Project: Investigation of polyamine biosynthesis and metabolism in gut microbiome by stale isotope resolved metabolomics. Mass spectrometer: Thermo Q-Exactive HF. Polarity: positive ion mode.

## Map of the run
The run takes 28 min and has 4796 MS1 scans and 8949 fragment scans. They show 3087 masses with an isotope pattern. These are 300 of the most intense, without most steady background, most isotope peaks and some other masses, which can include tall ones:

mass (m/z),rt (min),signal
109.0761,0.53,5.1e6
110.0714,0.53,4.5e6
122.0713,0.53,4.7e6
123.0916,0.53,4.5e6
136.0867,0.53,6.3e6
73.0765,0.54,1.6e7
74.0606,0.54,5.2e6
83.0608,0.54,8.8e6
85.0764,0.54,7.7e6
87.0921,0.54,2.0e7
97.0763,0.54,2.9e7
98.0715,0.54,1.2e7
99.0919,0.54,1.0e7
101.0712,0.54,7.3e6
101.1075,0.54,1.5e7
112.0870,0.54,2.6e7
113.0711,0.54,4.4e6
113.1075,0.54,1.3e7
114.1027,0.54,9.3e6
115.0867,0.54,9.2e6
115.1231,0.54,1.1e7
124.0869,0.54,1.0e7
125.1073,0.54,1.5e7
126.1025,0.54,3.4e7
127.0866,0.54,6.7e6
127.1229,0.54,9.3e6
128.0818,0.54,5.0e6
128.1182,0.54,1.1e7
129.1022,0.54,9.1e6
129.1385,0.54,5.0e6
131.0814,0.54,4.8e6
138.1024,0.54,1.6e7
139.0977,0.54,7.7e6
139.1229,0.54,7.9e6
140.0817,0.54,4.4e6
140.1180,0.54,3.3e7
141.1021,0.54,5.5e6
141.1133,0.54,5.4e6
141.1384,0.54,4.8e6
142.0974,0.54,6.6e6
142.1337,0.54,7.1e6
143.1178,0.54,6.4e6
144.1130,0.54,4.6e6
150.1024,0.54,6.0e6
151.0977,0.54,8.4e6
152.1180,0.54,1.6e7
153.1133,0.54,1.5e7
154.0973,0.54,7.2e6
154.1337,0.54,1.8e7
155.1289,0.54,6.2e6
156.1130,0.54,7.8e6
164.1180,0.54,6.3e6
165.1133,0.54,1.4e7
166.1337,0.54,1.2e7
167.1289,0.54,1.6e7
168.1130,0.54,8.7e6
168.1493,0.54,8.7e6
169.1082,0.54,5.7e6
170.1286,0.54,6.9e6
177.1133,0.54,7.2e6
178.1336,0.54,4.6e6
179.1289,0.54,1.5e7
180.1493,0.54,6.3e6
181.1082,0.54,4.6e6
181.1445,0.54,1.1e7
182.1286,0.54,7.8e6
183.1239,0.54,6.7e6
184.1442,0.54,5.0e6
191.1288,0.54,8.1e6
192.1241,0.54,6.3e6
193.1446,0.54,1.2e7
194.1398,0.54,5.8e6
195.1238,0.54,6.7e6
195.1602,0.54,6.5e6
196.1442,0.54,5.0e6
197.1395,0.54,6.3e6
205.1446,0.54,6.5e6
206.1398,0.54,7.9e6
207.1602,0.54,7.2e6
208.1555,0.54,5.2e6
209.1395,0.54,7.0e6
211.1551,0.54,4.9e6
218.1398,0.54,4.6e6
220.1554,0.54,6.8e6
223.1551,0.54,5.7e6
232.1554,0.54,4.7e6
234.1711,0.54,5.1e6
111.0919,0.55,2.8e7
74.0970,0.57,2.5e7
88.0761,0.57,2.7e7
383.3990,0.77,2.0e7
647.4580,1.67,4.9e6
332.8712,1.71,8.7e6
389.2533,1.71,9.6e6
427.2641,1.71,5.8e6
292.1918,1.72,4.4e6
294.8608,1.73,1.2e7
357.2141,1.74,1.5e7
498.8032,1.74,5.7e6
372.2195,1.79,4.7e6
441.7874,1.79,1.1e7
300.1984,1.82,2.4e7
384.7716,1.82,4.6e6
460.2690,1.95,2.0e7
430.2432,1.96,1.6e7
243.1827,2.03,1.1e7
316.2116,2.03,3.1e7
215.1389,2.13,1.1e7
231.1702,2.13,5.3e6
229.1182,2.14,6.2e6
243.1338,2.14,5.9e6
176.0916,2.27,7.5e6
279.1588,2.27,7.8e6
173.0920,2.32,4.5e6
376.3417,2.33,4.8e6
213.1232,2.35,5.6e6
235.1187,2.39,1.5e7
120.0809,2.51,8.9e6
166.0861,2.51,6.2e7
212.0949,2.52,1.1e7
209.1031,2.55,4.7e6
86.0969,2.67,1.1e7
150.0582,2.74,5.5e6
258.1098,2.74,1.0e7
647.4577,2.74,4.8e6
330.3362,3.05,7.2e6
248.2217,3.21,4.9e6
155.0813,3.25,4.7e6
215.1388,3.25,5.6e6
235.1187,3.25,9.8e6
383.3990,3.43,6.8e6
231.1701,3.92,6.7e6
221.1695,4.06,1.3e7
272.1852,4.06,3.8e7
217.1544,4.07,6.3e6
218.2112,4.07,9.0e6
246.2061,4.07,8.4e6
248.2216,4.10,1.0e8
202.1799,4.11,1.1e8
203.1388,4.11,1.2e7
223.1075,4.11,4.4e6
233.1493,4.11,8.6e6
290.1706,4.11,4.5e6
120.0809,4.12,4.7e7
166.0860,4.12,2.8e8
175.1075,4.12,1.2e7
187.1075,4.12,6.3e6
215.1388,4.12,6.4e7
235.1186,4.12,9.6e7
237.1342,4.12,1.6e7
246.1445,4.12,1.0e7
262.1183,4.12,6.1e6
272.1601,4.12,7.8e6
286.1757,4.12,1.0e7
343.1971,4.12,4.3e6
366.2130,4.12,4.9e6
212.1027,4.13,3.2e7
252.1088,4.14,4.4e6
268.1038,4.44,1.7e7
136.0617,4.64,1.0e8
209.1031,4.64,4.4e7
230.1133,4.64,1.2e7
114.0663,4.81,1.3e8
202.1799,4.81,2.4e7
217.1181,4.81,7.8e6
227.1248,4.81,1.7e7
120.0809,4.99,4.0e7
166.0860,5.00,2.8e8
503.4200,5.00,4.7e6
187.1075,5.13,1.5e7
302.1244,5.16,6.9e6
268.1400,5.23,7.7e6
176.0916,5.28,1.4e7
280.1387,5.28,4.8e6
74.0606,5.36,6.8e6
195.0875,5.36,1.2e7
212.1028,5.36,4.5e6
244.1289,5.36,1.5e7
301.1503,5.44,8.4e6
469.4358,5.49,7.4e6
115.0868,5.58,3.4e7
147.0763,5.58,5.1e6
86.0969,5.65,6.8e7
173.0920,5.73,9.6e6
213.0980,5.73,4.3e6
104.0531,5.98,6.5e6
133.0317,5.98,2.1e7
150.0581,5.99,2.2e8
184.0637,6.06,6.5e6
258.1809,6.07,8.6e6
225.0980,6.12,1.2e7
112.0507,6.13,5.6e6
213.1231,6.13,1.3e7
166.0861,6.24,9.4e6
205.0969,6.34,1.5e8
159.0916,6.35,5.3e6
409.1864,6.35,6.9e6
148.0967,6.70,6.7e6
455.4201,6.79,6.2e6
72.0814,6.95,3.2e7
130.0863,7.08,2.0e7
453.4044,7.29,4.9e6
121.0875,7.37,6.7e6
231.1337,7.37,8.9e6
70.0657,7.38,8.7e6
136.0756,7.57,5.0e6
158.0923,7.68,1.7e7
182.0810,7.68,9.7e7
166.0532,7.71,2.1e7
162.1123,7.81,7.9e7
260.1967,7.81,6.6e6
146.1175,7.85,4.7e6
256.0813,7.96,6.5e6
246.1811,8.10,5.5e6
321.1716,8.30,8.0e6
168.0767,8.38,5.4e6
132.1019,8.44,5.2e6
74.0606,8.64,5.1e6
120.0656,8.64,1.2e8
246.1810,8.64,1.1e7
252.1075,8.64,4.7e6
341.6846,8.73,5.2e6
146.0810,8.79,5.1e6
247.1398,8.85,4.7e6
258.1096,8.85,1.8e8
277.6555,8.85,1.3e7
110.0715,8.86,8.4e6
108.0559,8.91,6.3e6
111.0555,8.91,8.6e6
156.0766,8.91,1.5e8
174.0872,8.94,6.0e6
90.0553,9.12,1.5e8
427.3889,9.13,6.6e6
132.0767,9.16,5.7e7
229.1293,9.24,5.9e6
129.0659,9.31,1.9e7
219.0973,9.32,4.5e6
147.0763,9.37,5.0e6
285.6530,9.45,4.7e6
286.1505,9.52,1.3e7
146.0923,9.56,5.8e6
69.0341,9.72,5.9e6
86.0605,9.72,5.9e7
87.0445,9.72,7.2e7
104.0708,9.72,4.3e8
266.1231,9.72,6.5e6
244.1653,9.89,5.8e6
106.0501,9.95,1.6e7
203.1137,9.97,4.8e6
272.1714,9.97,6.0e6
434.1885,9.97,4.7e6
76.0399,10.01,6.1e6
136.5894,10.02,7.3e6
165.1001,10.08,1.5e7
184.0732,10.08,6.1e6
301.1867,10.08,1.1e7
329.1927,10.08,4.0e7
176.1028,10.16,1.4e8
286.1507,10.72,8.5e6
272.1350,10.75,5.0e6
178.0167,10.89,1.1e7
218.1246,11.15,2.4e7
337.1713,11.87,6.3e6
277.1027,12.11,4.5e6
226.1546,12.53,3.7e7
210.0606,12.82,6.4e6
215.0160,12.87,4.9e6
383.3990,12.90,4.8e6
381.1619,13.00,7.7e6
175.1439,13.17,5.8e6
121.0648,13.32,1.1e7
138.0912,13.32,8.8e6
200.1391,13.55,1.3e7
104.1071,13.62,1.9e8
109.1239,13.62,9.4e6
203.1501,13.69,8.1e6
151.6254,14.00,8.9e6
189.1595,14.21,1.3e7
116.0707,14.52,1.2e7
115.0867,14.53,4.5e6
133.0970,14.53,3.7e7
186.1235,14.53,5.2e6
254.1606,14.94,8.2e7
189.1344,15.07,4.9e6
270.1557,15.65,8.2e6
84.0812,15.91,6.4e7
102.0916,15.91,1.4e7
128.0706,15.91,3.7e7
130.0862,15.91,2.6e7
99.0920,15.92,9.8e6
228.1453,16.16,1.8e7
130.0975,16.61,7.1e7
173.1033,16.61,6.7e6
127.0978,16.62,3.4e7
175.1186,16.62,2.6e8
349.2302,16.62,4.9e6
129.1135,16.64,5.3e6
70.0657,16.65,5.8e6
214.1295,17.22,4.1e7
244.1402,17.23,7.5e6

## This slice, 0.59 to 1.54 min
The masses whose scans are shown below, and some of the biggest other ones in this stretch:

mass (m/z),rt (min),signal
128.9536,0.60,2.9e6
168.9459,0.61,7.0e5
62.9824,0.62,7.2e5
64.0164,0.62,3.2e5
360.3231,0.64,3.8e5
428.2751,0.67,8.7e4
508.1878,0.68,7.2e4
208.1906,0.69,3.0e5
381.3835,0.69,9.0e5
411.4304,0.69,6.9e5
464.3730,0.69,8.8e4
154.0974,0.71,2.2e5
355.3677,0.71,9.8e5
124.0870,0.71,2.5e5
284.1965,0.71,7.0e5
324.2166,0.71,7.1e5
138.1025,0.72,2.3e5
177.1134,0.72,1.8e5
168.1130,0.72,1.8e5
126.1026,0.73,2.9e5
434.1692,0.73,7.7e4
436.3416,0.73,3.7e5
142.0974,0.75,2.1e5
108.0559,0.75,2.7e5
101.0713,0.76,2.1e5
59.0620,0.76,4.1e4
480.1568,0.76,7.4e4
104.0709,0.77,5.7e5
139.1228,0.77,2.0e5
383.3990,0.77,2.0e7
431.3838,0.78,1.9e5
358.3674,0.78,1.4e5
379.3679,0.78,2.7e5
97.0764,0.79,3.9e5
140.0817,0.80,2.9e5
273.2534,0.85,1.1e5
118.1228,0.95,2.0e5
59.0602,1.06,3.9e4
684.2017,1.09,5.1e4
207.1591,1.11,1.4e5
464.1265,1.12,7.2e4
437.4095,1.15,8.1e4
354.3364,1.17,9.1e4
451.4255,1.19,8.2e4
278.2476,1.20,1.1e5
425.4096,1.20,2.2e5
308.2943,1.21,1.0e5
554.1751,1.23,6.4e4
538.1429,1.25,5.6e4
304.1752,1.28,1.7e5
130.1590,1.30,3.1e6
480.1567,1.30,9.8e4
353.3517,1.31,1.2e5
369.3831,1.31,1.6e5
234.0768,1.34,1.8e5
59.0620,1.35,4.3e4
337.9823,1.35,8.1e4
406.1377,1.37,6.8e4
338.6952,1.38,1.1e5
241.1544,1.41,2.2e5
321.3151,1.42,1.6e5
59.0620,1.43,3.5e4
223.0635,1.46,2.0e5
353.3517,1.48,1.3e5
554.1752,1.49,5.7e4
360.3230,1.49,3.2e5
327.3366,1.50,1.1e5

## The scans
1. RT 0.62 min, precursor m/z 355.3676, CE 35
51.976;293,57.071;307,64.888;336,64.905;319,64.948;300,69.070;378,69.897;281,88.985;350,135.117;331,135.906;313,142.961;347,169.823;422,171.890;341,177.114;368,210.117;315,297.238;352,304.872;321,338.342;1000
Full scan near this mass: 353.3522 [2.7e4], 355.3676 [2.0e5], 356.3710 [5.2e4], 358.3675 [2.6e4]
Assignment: Composition C22H47N2O+; not identified further. A better scan would help confirm this. Some main peaks are unassigned, so the spectrum may be mixed.

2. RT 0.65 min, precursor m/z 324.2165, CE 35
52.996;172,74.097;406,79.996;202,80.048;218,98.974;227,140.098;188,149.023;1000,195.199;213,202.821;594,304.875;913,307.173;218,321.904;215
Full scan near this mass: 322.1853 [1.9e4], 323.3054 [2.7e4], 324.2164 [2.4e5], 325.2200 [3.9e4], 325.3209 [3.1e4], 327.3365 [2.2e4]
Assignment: Tentative composition C18H30NO4+. Some main peaks are unassigned, so the spectrum may be mixed.

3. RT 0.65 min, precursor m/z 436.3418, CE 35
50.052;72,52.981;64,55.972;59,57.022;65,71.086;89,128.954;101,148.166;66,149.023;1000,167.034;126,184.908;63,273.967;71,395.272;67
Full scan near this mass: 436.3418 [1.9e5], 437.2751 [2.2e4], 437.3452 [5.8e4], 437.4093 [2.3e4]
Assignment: Composition C26H46NO4+; not identified further. Estimated probability 0.95. Likely class: Benzene and substituted derivatives. A better scan would help confirm this.
Chance of each structure for C26H42O4 [M+NH4]+: Dinonyl phthalate, CCCCCCCCCOC(=O)c1ccccc1C(=O)OCCCCCCCCC: 13%; Octyl decyl phthalate, CCCCCCCCCCOC(=O)c1ccccc1C(=O)OCCCCCCCC: 5%; 2-octadecoxycarbonylbenzoic acid, CCCCCCCCCCCCCCCCCCOC(=O)c1ccccc1C(=O)O: 5%; none of these: 77%
Assigned peaks: 167.034 = C8H7O4+; 149.023 = C8H5O3+; 71.086 = C5H11+

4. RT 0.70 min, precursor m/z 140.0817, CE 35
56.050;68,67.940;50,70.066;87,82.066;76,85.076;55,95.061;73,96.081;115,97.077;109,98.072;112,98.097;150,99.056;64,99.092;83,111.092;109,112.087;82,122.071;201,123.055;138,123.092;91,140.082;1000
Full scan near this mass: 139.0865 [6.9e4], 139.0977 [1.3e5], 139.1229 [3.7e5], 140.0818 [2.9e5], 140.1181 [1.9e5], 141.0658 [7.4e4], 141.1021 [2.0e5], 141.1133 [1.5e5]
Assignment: Composition C6H10N3O+; not identified further. Estimated probability 1.00. Likely class: Organonitrogen compounds.
Assigned peaks: 140.082 = C6H10N3O+ precursor; 123.055 = C6H7N2O+; 122.071 = C6H8N3+; 112.087 = C5H10N3+; 99.056 = C4H7N2O+; 98.072 = C4H8N3+; 97.077 = C5H9N2+; 95.061 = C5H7N2+; 85.076 = C4H9N2+; 82.066 = C5H8N+; 70.066 = C4H8N+; 56.050 = C3H6N+

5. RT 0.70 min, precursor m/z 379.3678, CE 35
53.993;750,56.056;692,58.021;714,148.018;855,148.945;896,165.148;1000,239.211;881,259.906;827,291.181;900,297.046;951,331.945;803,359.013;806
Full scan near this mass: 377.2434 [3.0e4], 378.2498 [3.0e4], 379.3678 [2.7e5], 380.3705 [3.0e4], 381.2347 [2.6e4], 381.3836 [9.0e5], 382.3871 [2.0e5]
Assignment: Tentative composition C24H47N2O+. Another ion of the same compound would help confirm this. Some main peaks are unassigned, so the spectrum may be mixed.

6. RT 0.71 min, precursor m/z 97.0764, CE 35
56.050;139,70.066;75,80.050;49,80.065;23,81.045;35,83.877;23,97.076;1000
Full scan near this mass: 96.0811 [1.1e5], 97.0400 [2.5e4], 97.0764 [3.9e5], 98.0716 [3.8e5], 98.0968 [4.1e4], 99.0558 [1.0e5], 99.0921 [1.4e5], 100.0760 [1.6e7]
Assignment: Composition C5H9N2+; not identified further. Estimated probability 1.00.
Assigned peaks: 97.076 = C5H9N2+ precursor; 81.045 = C4H5N2+; 80.050 = C5H6N+; 70.066 = C4H8N+; 56.050 = C3H6N+

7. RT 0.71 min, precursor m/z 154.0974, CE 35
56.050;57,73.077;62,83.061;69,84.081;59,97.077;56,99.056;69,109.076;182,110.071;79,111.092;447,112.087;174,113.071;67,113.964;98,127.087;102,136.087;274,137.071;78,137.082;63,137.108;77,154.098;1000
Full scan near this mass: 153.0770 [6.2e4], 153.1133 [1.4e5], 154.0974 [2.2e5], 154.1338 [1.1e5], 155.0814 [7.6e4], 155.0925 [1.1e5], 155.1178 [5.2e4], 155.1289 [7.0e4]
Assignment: C7H12N3O+; most likely C7H11N3O as [M+H]+. No structure assigned. Estimated probability 0.72.
Assigned peaks: 154.098 = C7H12N3O+ precursor; 137.071 = C7H9N2O+; 136.087 = C7H10N3+; 127.087 = C6H11N2O+; 113.071 = C5H9N2O+; 112.087 = C5H10N3+; 111.092 = C6H11N2+; 110.071 = C5H8N3+; 109.076 = C6H9N2+; 99.056 = C4H7N2O+; 97.077 = C5H9N2+; 84.081 = C5H10N+; 83.061 = C4H7N2+; 73.077 = C3H9N2+; 56.050 = C3H6N+

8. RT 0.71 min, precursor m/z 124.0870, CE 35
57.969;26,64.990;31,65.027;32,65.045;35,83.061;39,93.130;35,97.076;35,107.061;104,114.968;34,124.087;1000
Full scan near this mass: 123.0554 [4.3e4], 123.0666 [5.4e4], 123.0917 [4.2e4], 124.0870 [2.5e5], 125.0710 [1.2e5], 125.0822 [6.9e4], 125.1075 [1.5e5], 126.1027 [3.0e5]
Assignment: Composition C6H10N3+; not identified further. Estimated probability 1.00.
Assigned peaks: 124.087 = C6H10N3+ precursor; 107.061 = C6H7N2+; 97.076 = C5H9N2+; 83.061 = C4H7N2+; 65.027 = C4H3N+•

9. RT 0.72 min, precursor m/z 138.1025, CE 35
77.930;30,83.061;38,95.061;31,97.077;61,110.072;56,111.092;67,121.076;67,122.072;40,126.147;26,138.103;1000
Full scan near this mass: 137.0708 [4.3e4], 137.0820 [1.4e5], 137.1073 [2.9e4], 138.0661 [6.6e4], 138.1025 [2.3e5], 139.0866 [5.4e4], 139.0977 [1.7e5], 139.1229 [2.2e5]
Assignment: Composition C7H12N3+; not identified further. Estimated probability 0.99.
Assigned peaks: 138.103 = C7H12N3+ precursor; 122.072 = C6H8N3+; 121.076 = C7H9N2+; 111.092 = C6H11N2+; 110.072 = C5H8N3+; 97.077 = C5H9N2+; 95.061 = C5H7N2+; 83.061 = C4H7N2+

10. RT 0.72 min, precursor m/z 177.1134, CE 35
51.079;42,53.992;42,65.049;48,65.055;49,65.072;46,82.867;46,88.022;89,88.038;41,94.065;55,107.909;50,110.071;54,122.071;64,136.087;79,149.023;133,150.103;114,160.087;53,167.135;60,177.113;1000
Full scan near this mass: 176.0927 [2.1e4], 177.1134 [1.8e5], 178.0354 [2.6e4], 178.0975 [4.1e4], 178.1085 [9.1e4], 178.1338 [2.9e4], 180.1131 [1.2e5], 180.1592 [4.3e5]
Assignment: Composition C9H13N4+; not identified further. A better scan would help confirm this.

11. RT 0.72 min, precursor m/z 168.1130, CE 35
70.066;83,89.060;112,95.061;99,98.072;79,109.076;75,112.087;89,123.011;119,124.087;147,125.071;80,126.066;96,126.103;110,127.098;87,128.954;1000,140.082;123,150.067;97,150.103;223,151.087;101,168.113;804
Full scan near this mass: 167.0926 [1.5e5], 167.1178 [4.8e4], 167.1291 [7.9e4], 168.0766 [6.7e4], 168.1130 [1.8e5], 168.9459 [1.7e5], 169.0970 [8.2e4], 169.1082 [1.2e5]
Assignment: C8H14N3O+; most likely C8H13N3O as [M+H]+. No structure assigned.

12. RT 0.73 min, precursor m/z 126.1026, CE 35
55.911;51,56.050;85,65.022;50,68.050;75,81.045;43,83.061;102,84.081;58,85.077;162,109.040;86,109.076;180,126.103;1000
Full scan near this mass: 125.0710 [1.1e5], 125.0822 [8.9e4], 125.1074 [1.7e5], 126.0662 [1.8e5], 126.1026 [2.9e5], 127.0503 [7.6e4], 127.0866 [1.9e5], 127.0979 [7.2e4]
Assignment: Composition C6H12N3+; not identified further. A better scan would help confirm this. Estimated probability 0.96.
Assigned peaks: 126.103 = C6H12N3+ precursor; 109.076 = C6H9N2+; 85.077 = C4H9N2+; 84.081 = C5H10N+; 83.061 = C4H7N2+; 81.045 = C4H5N2+; 68.050 = C4H6N+; 56.050 = C3H6N+

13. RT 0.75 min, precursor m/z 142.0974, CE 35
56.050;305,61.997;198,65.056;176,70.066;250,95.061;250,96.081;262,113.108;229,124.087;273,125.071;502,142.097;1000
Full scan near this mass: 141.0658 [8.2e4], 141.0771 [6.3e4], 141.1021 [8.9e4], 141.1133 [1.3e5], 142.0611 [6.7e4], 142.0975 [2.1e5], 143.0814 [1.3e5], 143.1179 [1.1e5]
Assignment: Likely Histidinol, NC(CO)Cc1c[nH]cn1 (C6H11N3O, [M+H]+). Estimated probability 0.79.
Chance of each structure for C6H11N3O [M+H]+: Histidinol, NC(CO)Cc1c[nH]cn1: 79%; none of these: 21%
Assigned peaks: 142.097 = C6H12N3O+ precursor; 125.071 = C6H9N2O+; 124.087 = C6H10N3+; 95.061 = C5H7N2+; 70.066 = C4H8N+; 56.050 = C3H6N+

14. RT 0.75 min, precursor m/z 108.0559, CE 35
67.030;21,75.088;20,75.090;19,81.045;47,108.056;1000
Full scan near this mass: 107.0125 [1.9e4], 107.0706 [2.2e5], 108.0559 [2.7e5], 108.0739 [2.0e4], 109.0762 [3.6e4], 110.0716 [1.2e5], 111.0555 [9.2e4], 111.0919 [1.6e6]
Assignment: Tentative composition C5H6N3+. Another ion of the same compound would help confirm this. Estimated probability 0.82.
Assigned peaks: 108.056 = C5H6N3+ precursor; 81.045 = C4H5N2+; 67.030 = C3H3N2+

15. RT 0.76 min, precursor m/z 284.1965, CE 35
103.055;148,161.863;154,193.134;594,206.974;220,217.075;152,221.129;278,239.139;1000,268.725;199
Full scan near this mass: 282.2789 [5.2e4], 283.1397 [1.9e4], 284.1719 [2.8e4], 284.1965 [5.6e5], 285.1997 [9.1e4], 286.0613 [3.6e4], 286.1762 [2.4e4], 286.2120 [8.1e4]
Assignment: Tentative composition C14H26N3O3+. Estimated probability 0.86.
Assigned peaks: 239.139 = C12H19N2O3+; 221.129 = C12H17N2O2+; 193.134 = C11H17N2O+; 103.055 = C8H7+

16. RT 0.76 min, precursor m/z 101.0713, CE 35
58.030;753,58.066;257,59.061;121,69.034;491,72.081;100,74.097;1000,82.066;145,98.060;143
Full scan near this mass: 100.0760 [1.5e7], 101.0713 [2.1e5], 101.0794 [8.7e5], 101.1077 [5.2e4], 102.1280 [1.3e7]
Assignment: Tentative composition C4H9N2O+. The spectrum may be mixed.

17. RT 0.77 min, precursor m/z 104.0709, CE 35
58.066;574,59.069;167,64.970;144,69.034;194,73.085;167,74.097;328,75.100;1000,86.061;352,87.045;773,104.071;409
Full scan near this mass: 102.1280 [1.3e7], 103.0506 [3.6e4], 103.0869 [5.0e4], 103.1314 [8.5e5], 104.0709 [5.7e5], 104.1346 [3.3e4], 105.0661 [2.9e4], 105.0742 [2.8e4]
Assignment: C4H10NO2+; most likely C4H9NO2 as [M+H]+. No structure assigned. Estimated probability 0.98.
Chance of each structure for C4H9NO2 [M+H]+: 3-aminoisobutanoic acid, CC(CN)C(=O)O: 39%; gamma-Aminobutyric acid, NCCCC(=O)O: 8%; none of these: 53%
Assigned peaks: 104.071 = C4H10NO2+ precursor; 87.045 = C4H7O2+; 86.061 = C4H8NO+; 69.034 = C4H5O+; 58.066 = C3H8N+

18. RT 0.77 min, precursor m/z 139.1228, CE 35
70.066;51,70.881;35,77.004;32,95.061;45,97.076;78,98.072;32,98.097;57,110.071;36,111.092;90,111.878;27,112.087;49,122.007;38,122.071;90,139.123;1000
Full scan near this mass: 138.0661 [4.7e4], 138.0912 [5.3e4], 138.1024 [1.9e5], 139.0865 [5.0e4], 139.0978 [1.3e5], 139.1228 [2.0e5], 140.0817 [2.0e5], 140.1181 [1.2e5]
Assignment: Composition C8H15N2+; not identified further. The spectrum may be mixed.

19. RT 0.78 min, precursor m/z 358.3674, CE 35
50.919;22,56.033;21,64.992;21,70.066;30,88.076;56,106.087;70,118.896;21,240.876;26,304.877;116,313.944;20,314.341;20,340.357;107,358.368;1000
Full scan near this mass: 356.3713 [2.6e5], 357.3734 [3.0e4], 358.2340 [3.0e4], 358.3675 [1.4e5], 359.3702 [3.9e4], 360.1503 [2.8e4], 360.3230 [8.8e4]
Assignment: Tentative composition C22H48NO2+.

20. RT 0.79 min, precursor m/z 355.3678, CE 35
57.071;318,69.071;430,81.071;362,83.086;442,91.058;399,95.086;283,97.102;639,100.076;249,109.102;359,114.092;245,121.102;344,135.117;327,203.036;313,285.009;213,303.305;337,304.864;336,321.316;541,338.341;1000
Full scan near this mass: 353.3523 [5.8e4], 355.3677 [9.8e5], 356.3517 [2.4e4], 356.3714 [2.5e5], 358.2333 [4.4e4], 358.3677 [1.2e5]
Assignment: Composition C22H47N2O+; not identified further. Estimated probability 0.99.
Assigned peaks: 338.341 = C22H44NO+; 135.117 = C10H15+; 121.102 = C9H13+; 114.092 = C6H12NO+; 109.102 = C8H13+; 100.076 = C5H10NO+; 97.102 = C7H13+; 95.086 = C7H11+; 83.086 = C6H11+; 81.071 = C6H9+; 69.071 = C5H9+; 57.071 = C4H9+

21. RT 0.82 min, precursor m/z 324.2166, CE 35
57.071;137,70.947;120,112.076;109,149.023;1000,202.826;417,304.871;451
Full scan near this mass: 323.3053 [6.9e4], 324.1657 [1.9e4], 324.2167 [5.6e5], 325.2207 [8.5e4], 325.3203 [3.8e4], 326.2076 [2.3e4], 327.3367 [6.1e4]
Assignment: Tentative composition C18H30NO4+. Estimated probability 0.80. Likely class: Benzene and substituted derivatives.
Assigned peaks: 149.023 = C8H5O3+; 57.071 = C4H9+

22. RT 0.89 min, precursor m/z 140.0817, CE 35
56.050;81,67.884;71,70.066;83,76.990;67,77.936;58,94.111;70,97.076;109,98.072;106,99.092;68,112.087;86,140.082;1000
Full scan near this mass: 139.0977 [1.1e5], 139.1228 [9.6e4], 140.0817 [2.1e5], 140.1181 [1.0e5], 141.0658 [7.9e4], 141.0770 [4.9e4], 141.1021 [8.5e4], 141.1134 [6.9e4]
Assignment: Composition C6H10N3O+; not identified further. Estimated probability 0.99.
Chance of each structure for C6H9N3O [M+H]+: 3,5-dimethylpyrazole-1-carboxamide, Cc1cc(C)n(C(N)=O)n1: 12%; none of these: 88%
Assigned peaks: 140.082 = C6H10N3O+ precursor; 112.087 = C5H10N3+; 98.072 = C4H8N3+; 97.076 = C5H9N2+; 70.066 = C4H8N+; 56.050 = C3H6N+

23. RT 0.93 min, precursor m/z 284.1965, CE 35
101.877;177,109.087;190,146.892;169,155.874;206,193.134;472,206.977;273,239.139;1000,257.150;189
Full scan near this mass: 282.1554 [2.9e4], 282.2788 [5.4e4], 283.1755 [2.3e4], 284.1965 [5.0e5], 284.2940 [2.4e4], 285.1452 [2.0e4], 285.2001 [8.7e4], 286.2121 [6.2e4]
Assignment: Tentative composition C14H26N3O3+. A better scan would help confirm this. Estimated probability 0.84.
Assigned peaks: 239.139 = C12H19N2O3+; 193.134 = C11H17N2O+

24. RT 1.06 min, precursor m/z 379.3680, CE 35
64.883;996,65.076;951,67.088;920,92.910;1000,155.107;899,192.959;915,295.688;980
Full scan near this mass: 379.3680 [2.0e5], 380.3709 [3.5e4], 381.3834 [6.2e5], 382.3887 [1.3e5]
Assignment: Composition C24H47N2O+; not identified further. Another ion of the same compound would help confirm this. Some main peaks are unassigned, so the spectrum may be mixed.

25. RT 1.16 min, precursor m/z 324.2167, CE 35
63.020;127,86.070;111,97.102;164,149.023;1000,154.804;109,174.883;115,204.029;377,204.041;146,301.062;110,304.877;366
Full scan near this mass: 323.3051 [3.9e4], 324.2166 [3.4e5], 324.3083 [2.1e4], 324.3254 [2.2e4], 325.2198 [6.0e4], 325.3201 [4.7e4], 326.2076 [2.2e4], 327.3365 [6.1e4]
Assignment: Tentative composition C18H30NO4+. Some main peaks are unassigned, so the spectrum may be mixed.

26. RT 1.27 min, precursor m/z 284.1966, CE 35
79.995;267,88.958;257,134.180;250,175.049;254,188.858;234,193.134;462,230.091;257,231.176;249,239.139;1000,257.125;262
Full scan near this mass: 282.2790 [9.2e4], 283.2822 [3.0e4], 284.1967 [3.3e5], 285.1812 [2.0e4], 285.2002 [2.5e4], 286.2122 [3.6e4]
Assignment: Losses from the precursor: C2H7N to 239.139, C3H9NO2 to 193.134.

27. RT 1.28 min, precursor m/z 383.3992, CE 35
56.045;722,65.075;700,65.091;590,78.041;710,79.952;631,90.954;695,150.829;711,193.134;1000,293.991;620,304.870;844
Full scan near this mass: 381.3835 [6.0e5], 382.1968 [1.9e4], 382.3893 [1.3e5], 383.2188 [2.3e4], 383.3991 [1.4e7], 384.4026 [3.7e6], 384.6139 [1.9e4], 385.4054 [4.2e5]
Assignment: Tentative composition C24H51N2O+. A better scan would help confirm this. Some main peaks are unassigned, so the spectrum may be mixed.

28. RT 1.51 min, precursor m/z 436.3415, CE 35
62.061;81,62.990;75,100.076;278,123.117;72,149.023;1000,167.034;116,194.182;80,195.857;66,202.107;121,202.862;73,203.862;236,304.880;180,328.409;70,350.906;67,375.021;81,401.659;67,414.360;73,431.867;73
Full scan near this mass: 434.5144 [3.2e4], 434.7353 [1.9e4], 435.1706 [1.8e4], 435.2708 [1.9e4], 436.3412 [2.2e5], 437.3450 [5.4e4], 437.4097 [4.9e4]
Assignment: Composition C26H46NO4+; not identified further. Estimated probability 0.96. Likely class: Benzene and substituted derivatives.
Assigned peaks: 167.034 = C8H7O4+; 149.023 = C8H5O3+; 123.117 = C9H15+

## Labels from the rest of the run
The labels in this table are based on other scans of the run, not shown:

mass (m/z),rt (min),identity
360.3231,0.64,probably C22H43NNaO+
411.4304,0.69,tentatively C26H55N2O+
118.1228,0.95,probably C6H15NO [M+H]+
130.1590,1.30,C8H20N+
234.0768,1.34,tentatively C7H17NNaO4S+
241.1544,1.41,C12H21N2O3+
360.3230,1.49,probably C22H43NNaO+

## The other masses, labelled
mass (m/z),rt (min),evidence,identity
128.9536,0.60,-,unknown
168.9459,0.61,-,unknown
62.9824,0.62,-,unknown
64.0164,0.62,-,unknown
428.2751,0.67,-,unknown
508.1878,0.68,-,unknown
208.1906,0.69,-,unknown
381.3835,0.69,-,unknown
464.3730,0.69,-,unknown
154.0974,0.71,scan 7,probably C7H11N3O [M+H]+
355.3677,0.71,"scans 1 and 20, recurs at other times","probably C22H47N2O+ (the spectrum may be mixed) (perhaps background, or a peak's tail)"
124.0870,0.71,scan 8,C6H10N3+
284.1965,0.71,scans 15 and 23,tentatively C14H26N3O3+
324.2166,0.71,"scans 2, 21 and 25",tentatively C18H30NO4+ (the spectrum may be mixed)
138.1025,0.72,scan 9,C7H12N3+
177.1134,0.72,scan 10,probably C9H13N4+
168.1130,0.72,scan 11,probably C8H13N3O [M+H]+
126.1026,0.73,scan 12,probably C6H12N3+
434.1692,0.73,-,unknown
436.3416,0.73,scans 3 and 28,probably C26H46NO4+
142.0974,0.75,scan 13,"likely Histidinol, C6H11N3O [M+H]+"
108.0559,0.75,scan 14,tentatively C5H6N3+
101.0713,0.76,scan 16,tentatively C4H9N2O+ (the spectrum may be mixed)
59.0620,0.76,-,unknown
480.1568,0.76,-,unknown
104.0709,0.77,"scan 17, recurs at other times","probably C4H9NO2 [M+H]+ (perhaps background, or a peak's tail)"
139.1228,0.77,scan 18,probably C8H15N2+ (the spectrum may be mixed)
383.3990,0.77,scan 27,tentatively C24H51N2O+ (the spectrum may be mixed)
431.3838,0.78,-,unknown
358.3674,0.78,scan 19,tentatively C22H48NO2+
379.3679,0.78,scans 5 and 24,tentatively C24H47N2O+ (the spectrum may be mixed)
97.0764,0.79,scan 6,C5H9N2+
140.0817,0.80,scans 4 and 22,C6H10N3O+
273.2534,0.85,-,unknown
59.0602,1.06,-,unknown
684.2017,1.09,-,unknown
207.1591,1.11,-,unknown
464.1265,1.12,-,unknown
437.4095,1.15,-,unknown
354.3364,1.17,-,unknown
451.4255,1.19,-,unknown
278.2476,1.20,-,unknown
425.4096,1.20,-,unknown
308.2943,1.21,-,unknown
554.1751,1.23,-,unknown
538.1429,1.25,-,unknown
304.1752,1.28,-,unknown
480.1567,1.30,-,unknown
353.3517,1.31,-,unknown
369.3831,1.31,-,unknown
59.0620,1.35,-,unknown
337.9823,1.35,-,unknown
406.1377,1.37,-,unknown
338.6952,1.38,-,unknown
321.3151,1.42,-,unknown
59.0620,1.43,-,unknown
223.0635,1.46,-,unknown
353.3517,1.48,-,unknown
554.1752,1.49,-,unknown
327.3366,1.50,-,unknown